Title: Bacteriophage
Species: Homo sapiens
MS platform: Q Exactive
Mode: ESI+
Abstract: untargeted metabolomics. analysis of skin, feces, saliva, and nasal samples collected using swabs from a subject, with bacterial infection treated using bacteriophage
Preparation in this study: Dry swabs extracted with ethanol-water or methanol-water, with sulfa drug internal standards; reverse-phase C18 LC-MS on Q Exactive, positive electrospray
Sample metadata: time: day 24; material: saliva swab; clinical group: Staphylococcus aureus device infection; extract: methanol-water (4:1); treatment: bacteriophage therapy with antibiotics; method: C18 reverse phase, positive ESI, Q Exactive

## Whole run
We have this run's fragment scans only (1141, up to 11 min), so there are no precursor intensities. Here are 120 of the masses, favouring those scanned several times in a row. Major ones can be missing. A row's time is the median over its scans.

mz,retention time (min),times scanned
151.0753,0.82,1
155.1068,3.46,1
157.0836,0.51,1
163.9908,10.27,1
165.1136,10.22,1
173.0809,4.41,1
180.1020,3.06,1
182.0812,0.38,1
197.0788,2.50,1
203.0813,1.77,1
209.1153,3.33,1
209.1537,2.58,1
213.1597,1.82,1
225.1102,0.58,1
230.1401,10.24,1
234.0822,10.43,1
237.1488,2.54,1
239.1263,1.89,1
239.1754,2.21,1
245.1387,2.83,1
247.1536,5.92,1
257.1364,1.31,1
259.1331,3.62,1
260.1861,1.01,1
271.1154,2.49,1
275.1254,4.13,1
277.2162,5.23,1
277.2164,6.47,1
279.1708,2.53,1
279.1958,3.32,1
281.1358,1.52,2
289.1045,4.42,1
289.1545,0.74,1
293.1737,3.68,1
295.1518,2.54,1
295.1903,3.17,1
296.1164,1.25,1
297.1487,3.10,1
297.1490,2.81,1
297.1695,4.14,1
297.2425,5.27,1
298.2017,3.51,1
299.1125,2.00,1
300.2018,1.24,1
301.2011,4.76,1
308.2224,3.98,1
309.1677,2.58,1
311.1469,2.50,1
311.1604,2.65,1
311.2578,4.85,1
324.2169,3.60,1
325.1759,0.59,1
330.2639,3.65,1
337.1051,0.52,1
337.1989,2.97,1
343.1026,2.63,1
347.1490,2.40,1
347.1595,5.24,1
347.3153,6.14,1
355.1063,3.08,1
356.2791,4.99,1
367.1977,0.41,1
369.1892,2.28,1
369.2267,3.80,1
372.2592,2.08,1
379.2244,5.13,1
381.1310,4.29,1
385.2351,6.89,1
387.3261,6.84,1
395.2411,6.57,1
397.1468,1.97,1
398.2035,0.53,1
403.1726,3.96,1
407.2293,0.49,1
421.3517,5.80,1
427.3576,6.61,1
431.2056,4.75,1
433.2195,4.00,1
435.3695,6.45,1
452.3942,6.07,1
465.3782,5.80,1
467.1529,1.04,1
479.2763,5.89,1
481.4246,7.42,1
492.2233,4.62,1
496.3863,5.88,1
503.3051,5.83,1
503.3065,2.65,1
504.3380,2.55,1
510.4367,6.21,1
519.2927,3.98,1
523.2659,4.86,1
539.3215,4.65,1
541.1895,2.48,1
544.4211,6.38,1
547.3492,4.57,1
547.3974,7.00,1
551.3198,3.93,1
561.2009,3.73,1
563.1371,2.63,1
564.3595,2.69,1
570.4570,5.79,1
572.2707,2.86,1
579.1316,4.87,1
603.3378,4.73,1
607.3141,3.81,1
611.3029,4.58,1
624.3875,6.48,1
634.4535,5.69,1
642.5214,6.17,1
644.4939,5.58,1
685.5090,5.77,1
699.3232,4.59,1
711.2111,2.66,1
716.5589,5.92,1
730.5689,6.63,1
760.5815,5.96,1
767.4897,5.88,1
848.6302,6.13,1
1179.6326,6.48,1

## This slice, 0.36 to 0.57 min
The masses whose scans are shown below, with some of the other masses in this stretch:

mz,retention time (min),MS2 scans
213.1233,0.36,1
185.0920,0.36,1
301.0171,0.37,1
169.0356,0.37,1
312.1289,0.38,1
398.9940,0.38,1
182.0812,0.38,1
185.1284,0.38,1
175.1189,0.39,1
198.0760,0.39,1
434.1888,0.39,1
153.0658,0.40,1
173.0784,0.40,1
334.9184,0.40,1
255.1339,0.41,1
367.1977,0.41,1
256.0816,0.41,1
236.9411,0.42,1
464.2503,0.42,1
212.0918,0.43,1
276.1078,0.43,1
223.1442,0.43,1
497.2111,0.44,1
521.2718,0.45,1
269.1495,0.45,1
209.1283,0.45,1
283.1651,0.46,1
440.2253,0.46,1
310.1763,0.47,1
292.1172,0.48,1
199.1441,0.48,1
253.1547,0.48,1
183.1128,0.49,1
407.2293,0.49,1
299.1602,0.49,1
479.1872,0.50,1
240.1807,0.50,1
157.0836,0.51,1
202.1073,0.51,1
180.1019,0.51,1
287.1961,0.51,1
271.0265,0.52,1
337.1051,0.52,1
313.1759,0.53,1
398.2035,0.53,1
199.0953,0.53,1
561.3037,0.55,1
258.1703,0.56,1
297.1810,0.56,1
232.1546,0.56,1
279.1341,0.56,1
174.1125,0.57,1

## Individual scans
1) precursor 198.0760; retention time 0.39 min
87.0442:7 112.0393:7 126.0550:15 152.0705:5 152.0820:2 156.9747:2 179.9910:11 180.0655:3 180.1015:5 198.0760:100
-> Ion formula C9H12NO4+; adduct and structure open.
Peaks:
  87.0442 = C4H7O2+ loss of C5H5NO2
  112.0393 = C5H6NO2+ loss of C4H6O2
  126.0550 = C6H8NO2+ loss of C3H4O2
  152.0705 = C8H10NO2+ loss of CH2O2
  180.0655 = C9H10NO3+ loss of H2O
  198.0760 = precursor

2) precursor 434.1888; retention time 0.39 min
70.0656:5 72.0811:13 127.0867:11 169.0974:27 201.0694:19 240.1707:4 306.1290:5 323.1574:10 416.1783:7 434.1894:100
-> Likely formula C17H31N5O4S2 ([M+H]+, ion C17H32N5O4S2+). Likely class: Carboxylic acids and derivatives.
Peaks:
  70.0656 = C4H8N+
  72.0811 = C4H10N+
  127.0867 = C6H11N2O+
  169.0974 = C8H13N2O2+
  240.1707 = C12H22N3O2+ loss of C5H10N2O2S2
  323.1574 = C12H27N4O2S2+ loss of C5H5NO2
  416.1783 = C17H30N5O3S2+ loss of H2O
  434.1894 = precursor

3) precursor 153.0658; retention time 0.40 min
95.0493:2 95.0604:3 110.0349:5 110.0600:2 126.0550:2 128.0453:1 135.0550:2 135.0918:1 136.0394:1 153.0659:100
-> Ion formula C7H9N2O2+; adduct and structure open. Likely class: Pyridines and derivatives.
Peaks:
  95.0493 = C6H7O+ loss of CH2N2O
  95.0604 = C5H7N2+ loss of C2H2O2
  110.0600 = C6H8NO+ loss of HNCO
  126.0550 = C6H8NO2+ loss of HCN
  135.0550 = C7H7N2O+ loss of H2O
  136.0394 = C7H6NO2+ loss of NH3
  153.0659 = precursor

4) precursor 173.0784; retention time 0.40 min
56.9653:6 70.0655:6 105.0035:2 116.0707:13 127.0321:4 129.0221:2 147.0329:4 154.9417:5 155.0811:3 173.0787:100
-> Small ions: 116.0707 C5H10NO2+, 70.0655 C4H8N+. Often a marker: 70.0655 (proline immonium); isomers are possible. Formula: undetermined. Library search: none.

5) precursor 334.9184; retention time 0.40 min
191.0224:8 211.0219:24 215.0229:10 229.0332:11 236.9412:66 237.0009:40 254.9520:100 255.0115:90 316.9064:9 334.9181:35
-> Reads as inorganic or metal-containing ion. This scan alone may not settle the call.

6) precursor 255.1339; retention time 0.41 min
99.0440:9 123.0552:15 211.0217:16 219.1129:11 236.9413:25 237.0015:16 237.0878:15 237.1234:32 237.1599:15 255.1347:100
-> Best ion formula, uncertain: C12H19N2O4+.

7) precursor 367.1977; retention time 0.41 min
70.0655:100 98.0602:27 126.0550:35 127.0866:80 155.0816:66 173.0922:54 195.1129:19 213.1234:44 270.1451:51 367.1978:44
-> Likely formula C17H26N4O5 ([M+H]+, ion C17H27N4O5+). Likely class: Polypeptides.
Peaks:
  70.0655 = C4H8N+
  98.0602 = C5H8NO+
  126.0550 = C6H8NO2+
  127.0866 = C6H11N2O+
  155.0816 = C7H11N2O2+
  173.0922 = C7H13N2O3+ loss of C10H14N2O2
  195.1129 = C10H15N2O2+ loss of C7H12N2O3
  213.1234 = C10H17N2O3+ loss of C7H10N2O2
  270.1451 = C12H20N3O4+ loss of C5H7NO
  367.1978 = precursor
Ranked candidates for C17H26N4O5 [M+H]+:
  O=C(O)CNC(=O)C1CCCN1C(=O)C1CCCN1C(=O)C1CCCN1 (in silico): 9%
  O=C(O)C1CCCN1C(=O)CNC(=O)C1CCCN1C(=O)C1CCCN1 (in silico): 7%
  other: 84%

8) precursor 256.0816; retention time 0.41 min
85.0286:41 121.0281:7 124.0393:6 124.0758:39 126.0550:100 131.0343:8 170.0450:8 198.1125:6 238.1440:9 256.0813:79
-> Ion formula C11H14NO6+; adduct and structure open.
Peaks:
  85.0286 = C4H5O2+ loss of C7H9NO4
  121.0281 = C7H5O2+ loss of C4H9NO4
  124.0393 = C6H6NO2+ loss of C5H8O4
  124.0758 = C7H10NO+ loss of C4H4O5
  126.0550 = C6H8NO2+ loss of C5H6O4
  131.0343 = C5H7O4+ loss of C6H7NO2
  170.0450 = C7H8NO4+ loss of C4H6O2
  256.0813 = precursor
Ranked candidates for C11H13NO6 [M+H]+:
  2-(3-hydroxy-2-methyl-4-oxo-1-pyridinyl)pentanedioic acid, Cc1c(O)c(=O)ccn1C(CCC(=O)O)C(=O)O: 12%
  other: 88%

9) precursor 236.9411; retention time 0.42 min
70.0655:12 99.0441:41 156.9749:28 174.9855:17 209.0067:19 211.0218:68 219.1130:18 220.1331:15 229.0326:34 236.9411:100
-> Reads as inorganic or metal-containing ion. This scan alone may not settle the call.

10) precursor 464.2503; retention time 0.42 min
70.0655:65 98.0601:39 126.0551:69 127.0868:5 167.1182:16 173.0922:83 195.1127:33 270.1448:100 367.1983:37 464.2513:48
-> [M+H]+ of C22H33N5O6; probably O=C(O)CNC(=O)C1CCCN1C(=O)C1CCCN1C(=O)C1CCCN1C(=O)C1CCCN1 or a near isomer. Likely class: Polypeptides.
Peaks:
  70.0655 = C4H8N+
  98.0601 = C5H8NO+
  126.0551 = C6H8NO2+
  127.0868 = C6H11N2O+
  167.1182 = C9H15N2O+
  173.0922 = C7H13N2O3+
  195.1127 = C10H15N2O2+
  270.1448 = C12H20N3O4+ loss of C10H14N2O2
  367.1983 = C17H27N4O5+ loss of C5H7NO
  464.2513 = precursor

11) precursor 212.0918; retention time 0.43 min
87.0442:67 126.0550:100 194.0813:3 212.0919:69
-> Likely formula C10H13NO4 ([M+H]+, ion C10H14NO4+).
Peaks:
  87.0442 = C4H7O2+ loss of C6H7NO2
  126.0550 = C6H8NO2+ loss of C4H6O2
  212.0919 = precursor
Ranked candidates for C10H13NO4 [M+H]+:
  4-(3-hydroxy-2-methyl-4-oxo-1-pyridinyl)butanoic acid, Cc1c(O)c(=O)ccn1CCCC(=O)O: 12%
  4-[5-hydroxy-2-(hydroxymethyl)pyridin-1-ium-1-yl]butanoate, O=C([O-])CCC[n+]1cc(O)ccc1CO: 4%
  other: 84%

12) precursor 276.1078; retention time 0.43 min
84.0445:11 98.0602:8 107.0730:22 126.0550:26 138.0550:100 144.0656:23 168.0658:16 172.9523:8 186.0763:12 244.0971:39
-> [M+H-H2O]+ of C11H19NO8; a weak lead is N-Acetylmuramic Acid, CC(=O)NC1C(O)OC(CO)C(O)C1OC(C)C(=O)O or something close to it.
Peaks:
  84.0445 = C4H6NO+ loss of C7H12O6
  98.0602 = C5H8NO+ loss of C6H10O6
  107.0730 = C7H9N+•
  126.0550 = C6H8NO2+ loss of C5H10O5
  138.0550 = C7H8NO2+ loss of C4H10O5
  144.0656 = C6H10NO3+ loss of C5H8O4
  168.0658 = C8H10NO3+ loss of C3H8O4
  186.0763 = C8H12NO4+ loss of C3H6O3
Ranked candidates:
  N-Acetylmuramic Acid, CC(=O)NC1C(O)OC(CO)C(O)C1OC(C)C(=O)O as [M+H-H2O]+: 41%
  CC(O)=NC1C2OCC(O2)C(O)C1OC(C)C(=O)O as [M+H]+: 19%
  C=CC(=O)N(C(C)=O)C1C(O)OC(CO)C(O)C1O as [M+H]+: 6%
  CC(=O)N(C(=O)C(C)O)C1C(O)OC(CO)C(O)C1O as [M+H-H2O]+ (in silico): 3%
  other: 31%

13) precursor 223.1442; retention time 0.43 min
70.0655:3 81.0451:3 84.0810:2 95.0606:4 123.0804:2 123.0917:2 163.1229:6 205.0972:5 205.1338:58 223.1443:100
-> Ion formula C12H19N2O2+; adduct and structure open.
Peaks:
  70.0655 = C4H8N+ loss of C8H11NO2
  81.0451 = C4H5N2+ loss of C8H14O2
  84.0810 = C5H10N+ loss of C7H9NO2
  95.0606 = C5H7N2+ loss of C7H12O2
  163.1229 = C10H15N2+ loss of C2H4O2
  205.1338 = C12H17N2O+ loss of H2O
  223.1443 = precursor

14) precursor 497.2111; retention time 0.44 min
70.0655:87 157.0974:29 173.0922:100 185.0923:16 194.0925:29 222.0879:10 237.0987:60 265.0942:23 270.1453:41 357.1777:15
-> Small ions: 173.0922 C7H13N2O3+, 157.0974 C7H13N2O2+, 70.0655 C4H8N+. Often a marker: 70.0655 (proline immonium); isomers are possible. Formula: undetermined. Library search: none.

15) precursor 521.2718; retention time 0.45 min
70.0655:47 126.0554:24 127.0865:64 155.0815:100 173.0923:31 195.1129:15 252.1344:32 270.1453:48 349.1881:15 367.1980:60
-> Likely formula C24H36N6O7 ([M+H]+, ion C24H37N6O7+). Likely class: Polypeptides.
Peaks:
  70.0655 = C4H8N+
  126.0554 = C6H8NO2+
  127.0865 = C6H11N2O+
  155.0815 = C7H11N2O2+
  173.0923 = C7H13N2O3+
  195.1129 = C10H15N2O2+
  252.1344 = C12H18N3O3+
  270.1453 = C12H20N3O4+
  349.1881 = C17H25N4O4+ loss of C7H12N2O3
  367.1980 = C17H27N4O5+ loss of C7H10N2O2
Ranked candidates for C24H36N6O7 [M+H]+:
  NCC(=O)N1CCCC1C(=O)N1CCCC1C(=O)N1CCCC1C(=O)N1CCCC1C(=O)NCC(=O)O (in silico): 19%
  O=C(NCC(=O)N1CCCC1C(=O)N1CCCC1C(=O)NCC(=O)N1CCCC1C(=O)O)C1CCCN1: 11%
  other: 70%

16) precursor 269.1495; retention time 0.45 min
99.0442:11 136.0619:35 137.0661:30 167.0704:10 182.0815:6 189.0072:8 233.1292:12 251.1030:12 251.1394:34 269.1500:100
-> Best ion formula, uncertain: C13H21N2O4+.
Peaks:
  99.0442 = C5H7O2+ loss of C8H14N2O2
  167.0704 = C9H11O3+ loss of C4H10N2O
  182.0815 = C9H12NO3+ loss of C4H9NO
  233.1292 = C13H17N2O2+ loss of 2 H2O
  251.1394 = C13H19N2O3+ loss of H2O
  269.1500 = precursor

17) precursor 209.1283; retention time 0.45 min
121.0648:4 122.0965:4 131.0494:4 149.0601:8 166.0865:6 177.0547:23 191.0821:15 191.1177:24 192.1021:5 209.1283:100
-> Ion formula C11H17N2O2+; adduct and structure open.
Peaks:
  121.0648 = C8H9O+ loss of C3H8N2O
  122.0965 = C8H12N+ loss of C3H5NO2
  131.0494 = C9H7O+
  149.0601 = C9H9O2+ loss of C2H8N2
  166.0865 = C9H12NO2+ loss of C2H5N
  191.1177 = C11H15N2O+ loss of H2O
  192.1021 = C11H14NO2+ loss of NH3
  209.1283 = precursor

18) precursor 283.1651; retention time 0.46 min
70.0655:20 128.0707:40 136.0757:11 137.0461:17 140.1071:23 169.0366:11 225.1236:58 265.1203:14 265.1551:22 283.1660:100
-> C14H23N2O4+ fits the precursor's mass; [M+H]+ of C14H22N2O4. Structure not assigned.
Peaks:
  70.0655 = C4H8N+
  128.0707 = C6H10NO2+ loss of C8H13NO2
  136.0757 = C8H10NO+ loss of C6H13NO3
  140.1071 = C8H14NO+ loss of C6H9NO3
  169.0366 = C7H7NO4+•
  225.1236 = C11H17N2O3+ loss of C3H6O
  265.1551 = C14H21N2O3+ loss of H2O
  283.1660 = precursor

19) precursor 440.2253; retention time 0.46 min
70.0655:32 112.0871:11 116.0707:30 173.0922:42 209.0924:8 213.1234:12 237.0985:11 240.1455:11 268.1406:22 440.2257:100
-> Likely formula C18H29N7O6 ([M+H]+, ion C18H30N7O6+). Likely class: Polypeptides.
Peaks:
  70.0655 = C4H8N+
  112.0871 = C5H10N3+
  116.0707 = C5H10NO2+
  173.0922 = C7H13N2O3+
  209.0924 = C10H13N2O3+
  213.1234 = C10H17N2O3+
  237.0985 = C10H13N4O3+
  240.1455 = C10H18N5O2+
  268.1406 = C11H18N5O3+ loss of C7H12N2O3
  440.2257 = precursor
Ranked candidates for C18H29N7O6 [M+H]+:
  N=C(N)NCCCC(NC(=O)C1CCC(=O)N1)C(=O)NCC(=O)N1CCCC1C(=O)O (in silico): 21%
  other: 79%

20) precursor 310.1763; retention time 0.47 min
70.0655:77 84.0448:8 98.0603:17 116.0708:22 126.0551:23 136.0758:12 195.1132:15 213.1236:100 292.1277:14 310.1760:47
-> [M+H]+ of C15H23N3O4; probably Pro-Pro-Pro, O=C(O)C1CCCN1C(=O)C1CCCN1C(=O)C1CCCN1 or a near isomer. Likely class: Polypeptides.
Peaks:
  70.0655 = C4H8N+
  84.0448 = C4H6NO+
  98.0603 = C5H8NO+
  116.0708 = C5H10NO2+ loss of C10H14N2O2
  126.0551 = C6H8NO2+ loss of C9H16N2O2
  136.0758 = C8H10NO+ loss of C7H14N2O3
  195.1132 = C10H15N2O2+ loss of C5H9NO2
  213.1236 = C10H17N2O3+ loss of C5H7NO
  310.1760 = precursor

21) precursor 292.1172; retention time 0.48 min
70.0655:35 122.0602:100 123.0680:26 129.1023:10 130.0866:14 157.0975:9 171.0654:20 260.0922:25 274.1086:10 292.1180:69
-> Ion formula C15H18NO5+; adduct and structure open.
Peaks:
  70.0655 = C4H8N+
  122.0602 = C7H8NO+ loss of C8H10O4
  123.0680 = C7H9NO+•
  130.0866 = C6H12NO2+ loss of C9H6O3
  171.0654 = C8H11O4+ loss of C7H7NO
  260.0922 = C14H14NO4+ loss of CH4O
  274.1086 = C15H16NO4+ loss of H2O
  292.1180 = precursor

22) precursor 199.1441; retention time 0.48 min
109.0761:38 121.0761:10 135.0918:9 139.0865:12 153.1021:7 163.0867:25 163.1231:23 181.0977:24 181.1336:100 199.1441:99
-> Ion formula C10H19N2O2+; adduct and structure open.
Peaks:
  109.0761 = C6H9N2+ loss of C4H10O2
  121.0761 = C7H9N2+
  135.0918 = C8H11N2+
  139.0865 = C7H11N2O+ loss of C3H8O
  153.1021 = C8H13N2O+ loss of C2H6O
  163.1231 = C10H15N2+ loss of 2 H2O
  181.1336 = C10H17N2O+ loss of H2O
  199.1441 = precursor

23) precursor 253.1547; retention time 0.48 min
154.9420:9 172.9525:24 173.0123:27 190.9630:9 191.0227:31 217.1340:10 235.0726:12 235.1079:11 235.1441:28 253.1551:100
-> Losses from the precursor: H2O to 235.1441, 2 H2O to 217.1340. Formula: undetermined. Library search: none.

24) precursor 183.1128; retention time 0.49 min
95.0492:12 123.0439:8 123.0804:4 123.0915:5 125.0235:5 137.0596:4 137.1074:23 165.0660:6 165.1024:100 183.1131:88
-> Likely formula C9H14N2O2 ([M+H]+, ion C9H15N2O2+).
Peaks:
  95.0492 = C6H7O+ loss of C3H8N2O
  123.0439 = C7H7O2+ loss of C2H8N2
  123.0804 = C8H11O+ loss of CH4N2O
  123.0915 = C7H11N2+ loss of C2H4O2
  137.0596 = C8H9O2+ loss of CH6N2
  137.1074 = C8H13N2+ loss of CH2O2
  165.1024 = C9H13N2O+ loss of H2O
  183.1131 = precursor

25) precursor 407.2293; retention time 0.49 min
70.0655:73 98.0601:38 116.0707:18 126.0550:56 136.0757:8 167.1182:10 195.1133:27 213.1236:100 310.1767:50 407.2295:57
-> Likely formula C20H30N4O5 ([M+H]+, ion C20H31N4O5+).
Peaks:
  70.0655 = C4H8N+
  98.0601 = C5H8NO+
  116.0707 = C5H10NO2+
  126.0550 = C6H8NO2+
  136.0757 = C8H10NO+
  167.1182 = C9H15N2O+
  195.1133 = C10H15N2O2+
  213.1236 = C10H17N2O3+ loss of C10H14N2O2
  310.1767 = C15H24N3O4+ loss of C5H7NO
  407.2295 = precursor
Ranked candidates for C20H30N4O5 [M+H]+:
  O=C(O)C1CCCN1C(=O)C1CCCN1C(=O)C1CCCN1C(=O)C1CCCN1 (in silico): 22%
  O=C(OC(=O)C1CCCN1C(=O)C1CCCN1)C1CCCN1C(=O)C1CCCN1: 4%
  other: 74%

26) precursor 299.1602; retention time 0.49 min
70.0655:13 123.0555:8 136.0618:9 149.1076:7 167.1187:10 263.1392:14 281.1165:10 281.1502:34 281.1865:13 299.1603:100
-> Ion formula C14H23N2O5+; adduct and structure open.
Peaks:
  70.0655 = C4H8N+
  123.0555 = C6H7N2O+ loss of C8H16O4
  149.1076 = C9H13N2+ loss of C5H10O5
  167.1187 = C9H15N2O+ loss of C5H8O4
  263.1392 = C14H19N2O3+ loss of 2 H2O
  281.1502 = C14H21N2O4+ loss of H2O
  299.1603 = precursor

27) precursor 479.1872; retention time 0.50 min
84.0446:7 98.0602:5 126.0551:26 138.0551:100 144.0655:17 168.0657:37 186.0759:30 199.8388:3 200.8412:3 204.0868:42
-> [M+H-H2O]+ of C19H32N2O13; probably (NAG)(NAM)-None, CC(=O)NC1C(OC2C(CO)OC(O)C(NC(C)=O)C2OC(C)C(=O)O)OC(CO)C(O)C1O or a near isomer. Likely class: Organooxygen compounds.
Peaks:
  84.0446 = C4H6NO+
  98.0602 = C5H8NO+
  126.0551 = C6H8NO2+
  138.0551 = C7H8NO2+
  144.0655 = C6H10NO3+
  168.0657 = C8H10NO3+
  186.0759 = C8H12NO4+
  204.0868 = C8H14NO5+
Ranked candidates:
  (NAG)(NAM)-None, CC(=O)NC1C(OC2C(CO)OC(O)C(NC(C)=O)C2OC(C)C(=O)O)OC(CO)C(O)C1O as [M+H-H2O]+: 48%
  (NAG)(anNAM)-None, CC(=O)NC1C(OC2C3COC(O3)C(NC(C)=O)C2OC(C)C(=O)O)OC(CO)C(O)C1O as [M+H]+: 7%
  beta-MurNAc-(1->4)-GlcpNAc, CC(=O)NC1C(O)OC(CO)C(OC2OC(CO)C(O)C(OC(C)C(=O)O)C2NC(C)=O)C1O as [M+H-H2O]+: 7%
  CC(=O)NC1C(OC(=O)C(C)OC2C(O)C(CO)OC(O)C2NC(C)=O)OC(CO)C(O)C1O as [M+H-H2O]+: 3%
  other: 35%

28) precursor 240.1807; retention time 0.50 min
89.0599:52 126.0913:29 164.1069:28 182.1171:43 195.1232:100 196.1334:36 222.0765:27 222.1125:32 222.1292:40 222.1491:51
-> Ion formula C10H26NO5+; adduct and structure open. This scan alone may not settle the call.

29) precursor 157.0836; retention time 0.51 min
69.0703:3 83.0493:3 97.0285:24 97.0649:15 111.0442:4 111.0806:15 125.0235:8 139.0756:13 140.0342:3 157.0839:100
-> Small ions: 111.0442 C6H7O2+, 97.0285 C5H5O2+, 83.0493 C5H7O+. Formula: undetermined. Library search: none.

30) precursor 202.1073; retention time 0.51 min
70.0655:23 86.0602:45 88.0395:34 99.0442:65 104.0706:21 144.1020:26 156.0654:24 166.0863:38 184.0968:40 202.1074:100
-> Ion formula C9H16NO4+; adduct and structure open.
Peaks:
  70.0655 = C4H8N+ loss of C5H8O4
  86.0602 = C4H8NO+ loss of C5H8O3
  88.0395 = C3H6NO2+ loss of C6H10O2
  99.0442 = C5H7O2+ loss of C4H9NO2
  104.0706 = C4H10NO2+ loss of C5H6O2
  144.1020 = C7H14NO2+ loss of C2H2O2
  156.0654 = C7H10NO3+ loss of C2H6O
  166.0863 = C9H12NO2+ loss of 2 H2O
  184.0968 = C9H14NO3+ loss of H2O
  202.1074 = precursor

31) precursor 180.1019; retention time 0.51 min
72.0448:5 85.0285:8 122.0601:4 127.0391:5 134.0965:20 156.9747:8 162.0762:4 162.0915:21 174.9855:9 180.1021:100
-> Losses from the precursor: H2O to 162.0915, CH2O2 to 134.0965. Small ions: 134.0965 C9H12N+, 122.0601 C7H8NO+, 85.0285 C4H5O2+, 72.0448 C3H6NO+. Formula: undetermined. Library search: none.

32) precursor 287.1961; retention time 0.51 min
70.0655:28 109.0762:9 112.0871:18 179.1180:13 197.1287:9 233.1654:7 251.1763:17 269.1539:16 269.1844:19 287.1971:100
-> Losses from the precursor: 2 H2O to 251.1763, 3 H2O to 233.1654. Small ions: 112.0871 C5H10N3+, 109.0762 C6H9N2+, 70.0655 C4H8N+. Often a marker: 70.0655 (proline immonium); isomers are possible. Formula: undetermined. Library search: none.

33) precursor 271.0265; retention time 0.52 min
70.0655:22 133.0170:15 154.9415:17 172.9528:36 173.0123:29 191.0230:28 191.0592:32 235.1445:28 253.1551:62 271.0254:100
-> Losses from the precursor: HPO3 to 191.0592. Small ions: 70.0655 C4H8N+. Often a marker: 70.0655 (proline immonium); isomers are possible. Formula: undetermined. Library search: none.

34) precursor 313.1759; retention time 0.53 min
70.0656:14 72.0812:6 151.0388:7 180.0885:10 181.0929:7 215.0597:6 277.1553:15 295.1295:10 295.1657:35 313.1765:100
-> Best ion formula, uncertain: C15H25N2O5+.
Peaks:
  70.0656 = C4H8N+
  72.0812 = C4H10N+
  151.0388 = C8H7O3+ loss of C7H18N2O2
  180.0885 = C9H12N2O2+•
  277.1553 = C15H21N2O3+ loss of 2 H2O
  295.1657 = C15H23N2O4+ loss of H2O
  313.1765 = precursor

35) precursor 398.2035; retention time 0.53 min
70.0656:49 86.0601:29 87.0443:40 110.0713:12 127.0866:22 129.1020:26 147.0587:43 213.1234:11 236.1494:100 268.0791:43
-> Likely formula C17H27N5O6 ([M+H]+, ion C17H28N5O6+). Likely class: Polypeptides. This scan alone may not settle the call.
Peaks:
  70.0656 = C4H8N+
  86.0601 = C4H8NO+
  87.0443 = C4H7O2+
  110.0713 = C5H8N3+
  127.0866 = C6H11N2O+
  129.1020 = C6H13N2O+
  213.1234 = C10H17N2O3+ loss of C7H11N3O3
  236.1494 = C10H22NO5+ loss of C7H6N4O
Ranked candidates for C17H27N5O6 [M+H]+:
  NC(=O)CCC(N)C(=O)NCC(=O)N1CCCC1C(=O)N1CCCC1C(=O)O (in silico): 15%
  other: 85%

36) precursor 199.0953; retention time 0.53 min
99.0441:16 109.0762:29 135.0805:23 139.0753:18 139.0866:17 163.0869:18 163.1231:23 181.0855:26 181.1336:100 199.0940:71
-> Losses from the precursor: H2O to 181.0855, C2H4O2 to 139.0753, CH2O2 + H2O to 135.0805. Small ions: 139.0866 C7H11N2O+, 135.0805 C9H11O+, 109.0762 C6H9N2+, 99.0441 C5H7O2+. Formula: undetermined. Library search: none.

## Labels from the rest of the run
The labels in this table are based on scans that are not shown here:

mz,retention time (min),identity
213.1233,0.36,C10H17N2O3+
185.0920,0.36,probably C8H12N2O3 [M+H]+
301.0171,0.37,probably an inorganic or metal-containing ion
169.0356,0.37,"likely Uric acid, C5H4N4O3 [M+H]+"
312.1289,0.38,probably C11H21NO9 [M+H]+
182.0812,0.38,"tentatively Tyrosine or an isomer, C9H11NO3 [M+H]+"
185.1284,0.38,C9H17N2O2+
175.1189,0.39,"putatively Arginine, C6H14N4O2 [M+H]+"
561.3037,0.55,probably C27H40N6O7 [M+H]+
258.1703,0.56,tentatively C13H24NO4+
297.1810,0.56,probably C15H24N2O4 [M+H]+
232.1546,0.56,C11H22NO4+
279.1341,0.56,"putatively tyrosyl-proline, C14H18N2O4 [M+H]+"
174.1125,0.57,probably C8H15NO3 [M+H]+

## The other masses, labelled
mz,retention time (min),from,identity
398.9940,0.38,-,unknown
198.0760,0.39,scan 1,C9H12NO4+
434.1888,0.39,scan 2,probably C17H31N5O4S2 [M+H]+
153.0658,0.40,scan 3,C7H9N2O2+
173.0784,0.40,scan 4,unknown
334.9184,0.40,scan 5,probably an inorganic or metal-containing ion
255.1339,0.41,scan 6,tentatively C12H19N2O4+
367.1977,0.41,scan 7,probably C17H26N4O5 [M+H]+
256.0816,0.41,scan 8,C11H14NO6+
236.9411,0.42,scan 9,probably an inorganic or metal-containing ion
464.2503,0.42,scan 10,"likely O=C(O)CNC(=O)C1CCCN1C(=O)C1CCCN1C(=O)C1CCCN1C(=O)C1CCCN1 or an isomer, C22H33N5O6 [M+H]+"
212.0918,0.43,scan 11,probably C10H13NO4 [M+H]+
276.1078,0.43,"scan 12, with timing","tentatively N-Acetylmuramic Acid or an isomer, C11H19NO8 [M+H-H2O]+, though it may just be [M+H-2H2O]+ of the molecule that gives 312.1289 (C11H21NO9)"
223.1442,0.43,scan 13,C12H19N2O2+
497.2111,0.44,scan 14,unknown
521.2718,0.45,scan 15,probably C24H36N6O7 [M+H]+
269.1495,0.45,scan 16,tentatively C13H21N2O4+
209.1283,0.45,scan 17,C11H17N2O2+
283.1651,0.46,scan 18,probably C14H22N2O4 [M+H]+
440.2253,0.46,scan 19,probably C18H29N7O6 [M+H]+
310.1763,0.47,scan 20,"likely Pro-Pro-Pro or an isomer, C15H23N3O4 [M+H]+"
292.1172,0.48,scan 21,C15H18NO5+
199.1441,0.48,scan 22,C10H19N2O2+
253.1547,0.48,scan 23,unknown
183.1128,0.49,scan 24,probably C9H14N2O2 [M+H]+
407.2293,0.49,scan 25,probably C20H30N4O5 [M+H]+
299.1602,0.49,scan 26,C14H23N2O5+
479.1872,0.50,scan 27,"likely (NAG)(NAM)-None or an isomer, C19H32N2O13 [M+H-H2O]+"
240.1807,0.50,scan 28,probably C10H26NO5+
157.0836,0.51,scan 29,unknown
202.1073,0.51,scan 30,C9H16NO4+
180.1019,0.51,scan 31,unknown
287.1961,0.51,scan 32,unknown
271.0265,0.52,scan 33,unknown
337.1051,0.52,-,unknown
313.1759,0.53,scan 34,tentatively C15H25N2O5+
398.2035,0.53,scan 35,probably C17H27N5O6 [M+H]+
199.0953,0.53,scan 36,unknown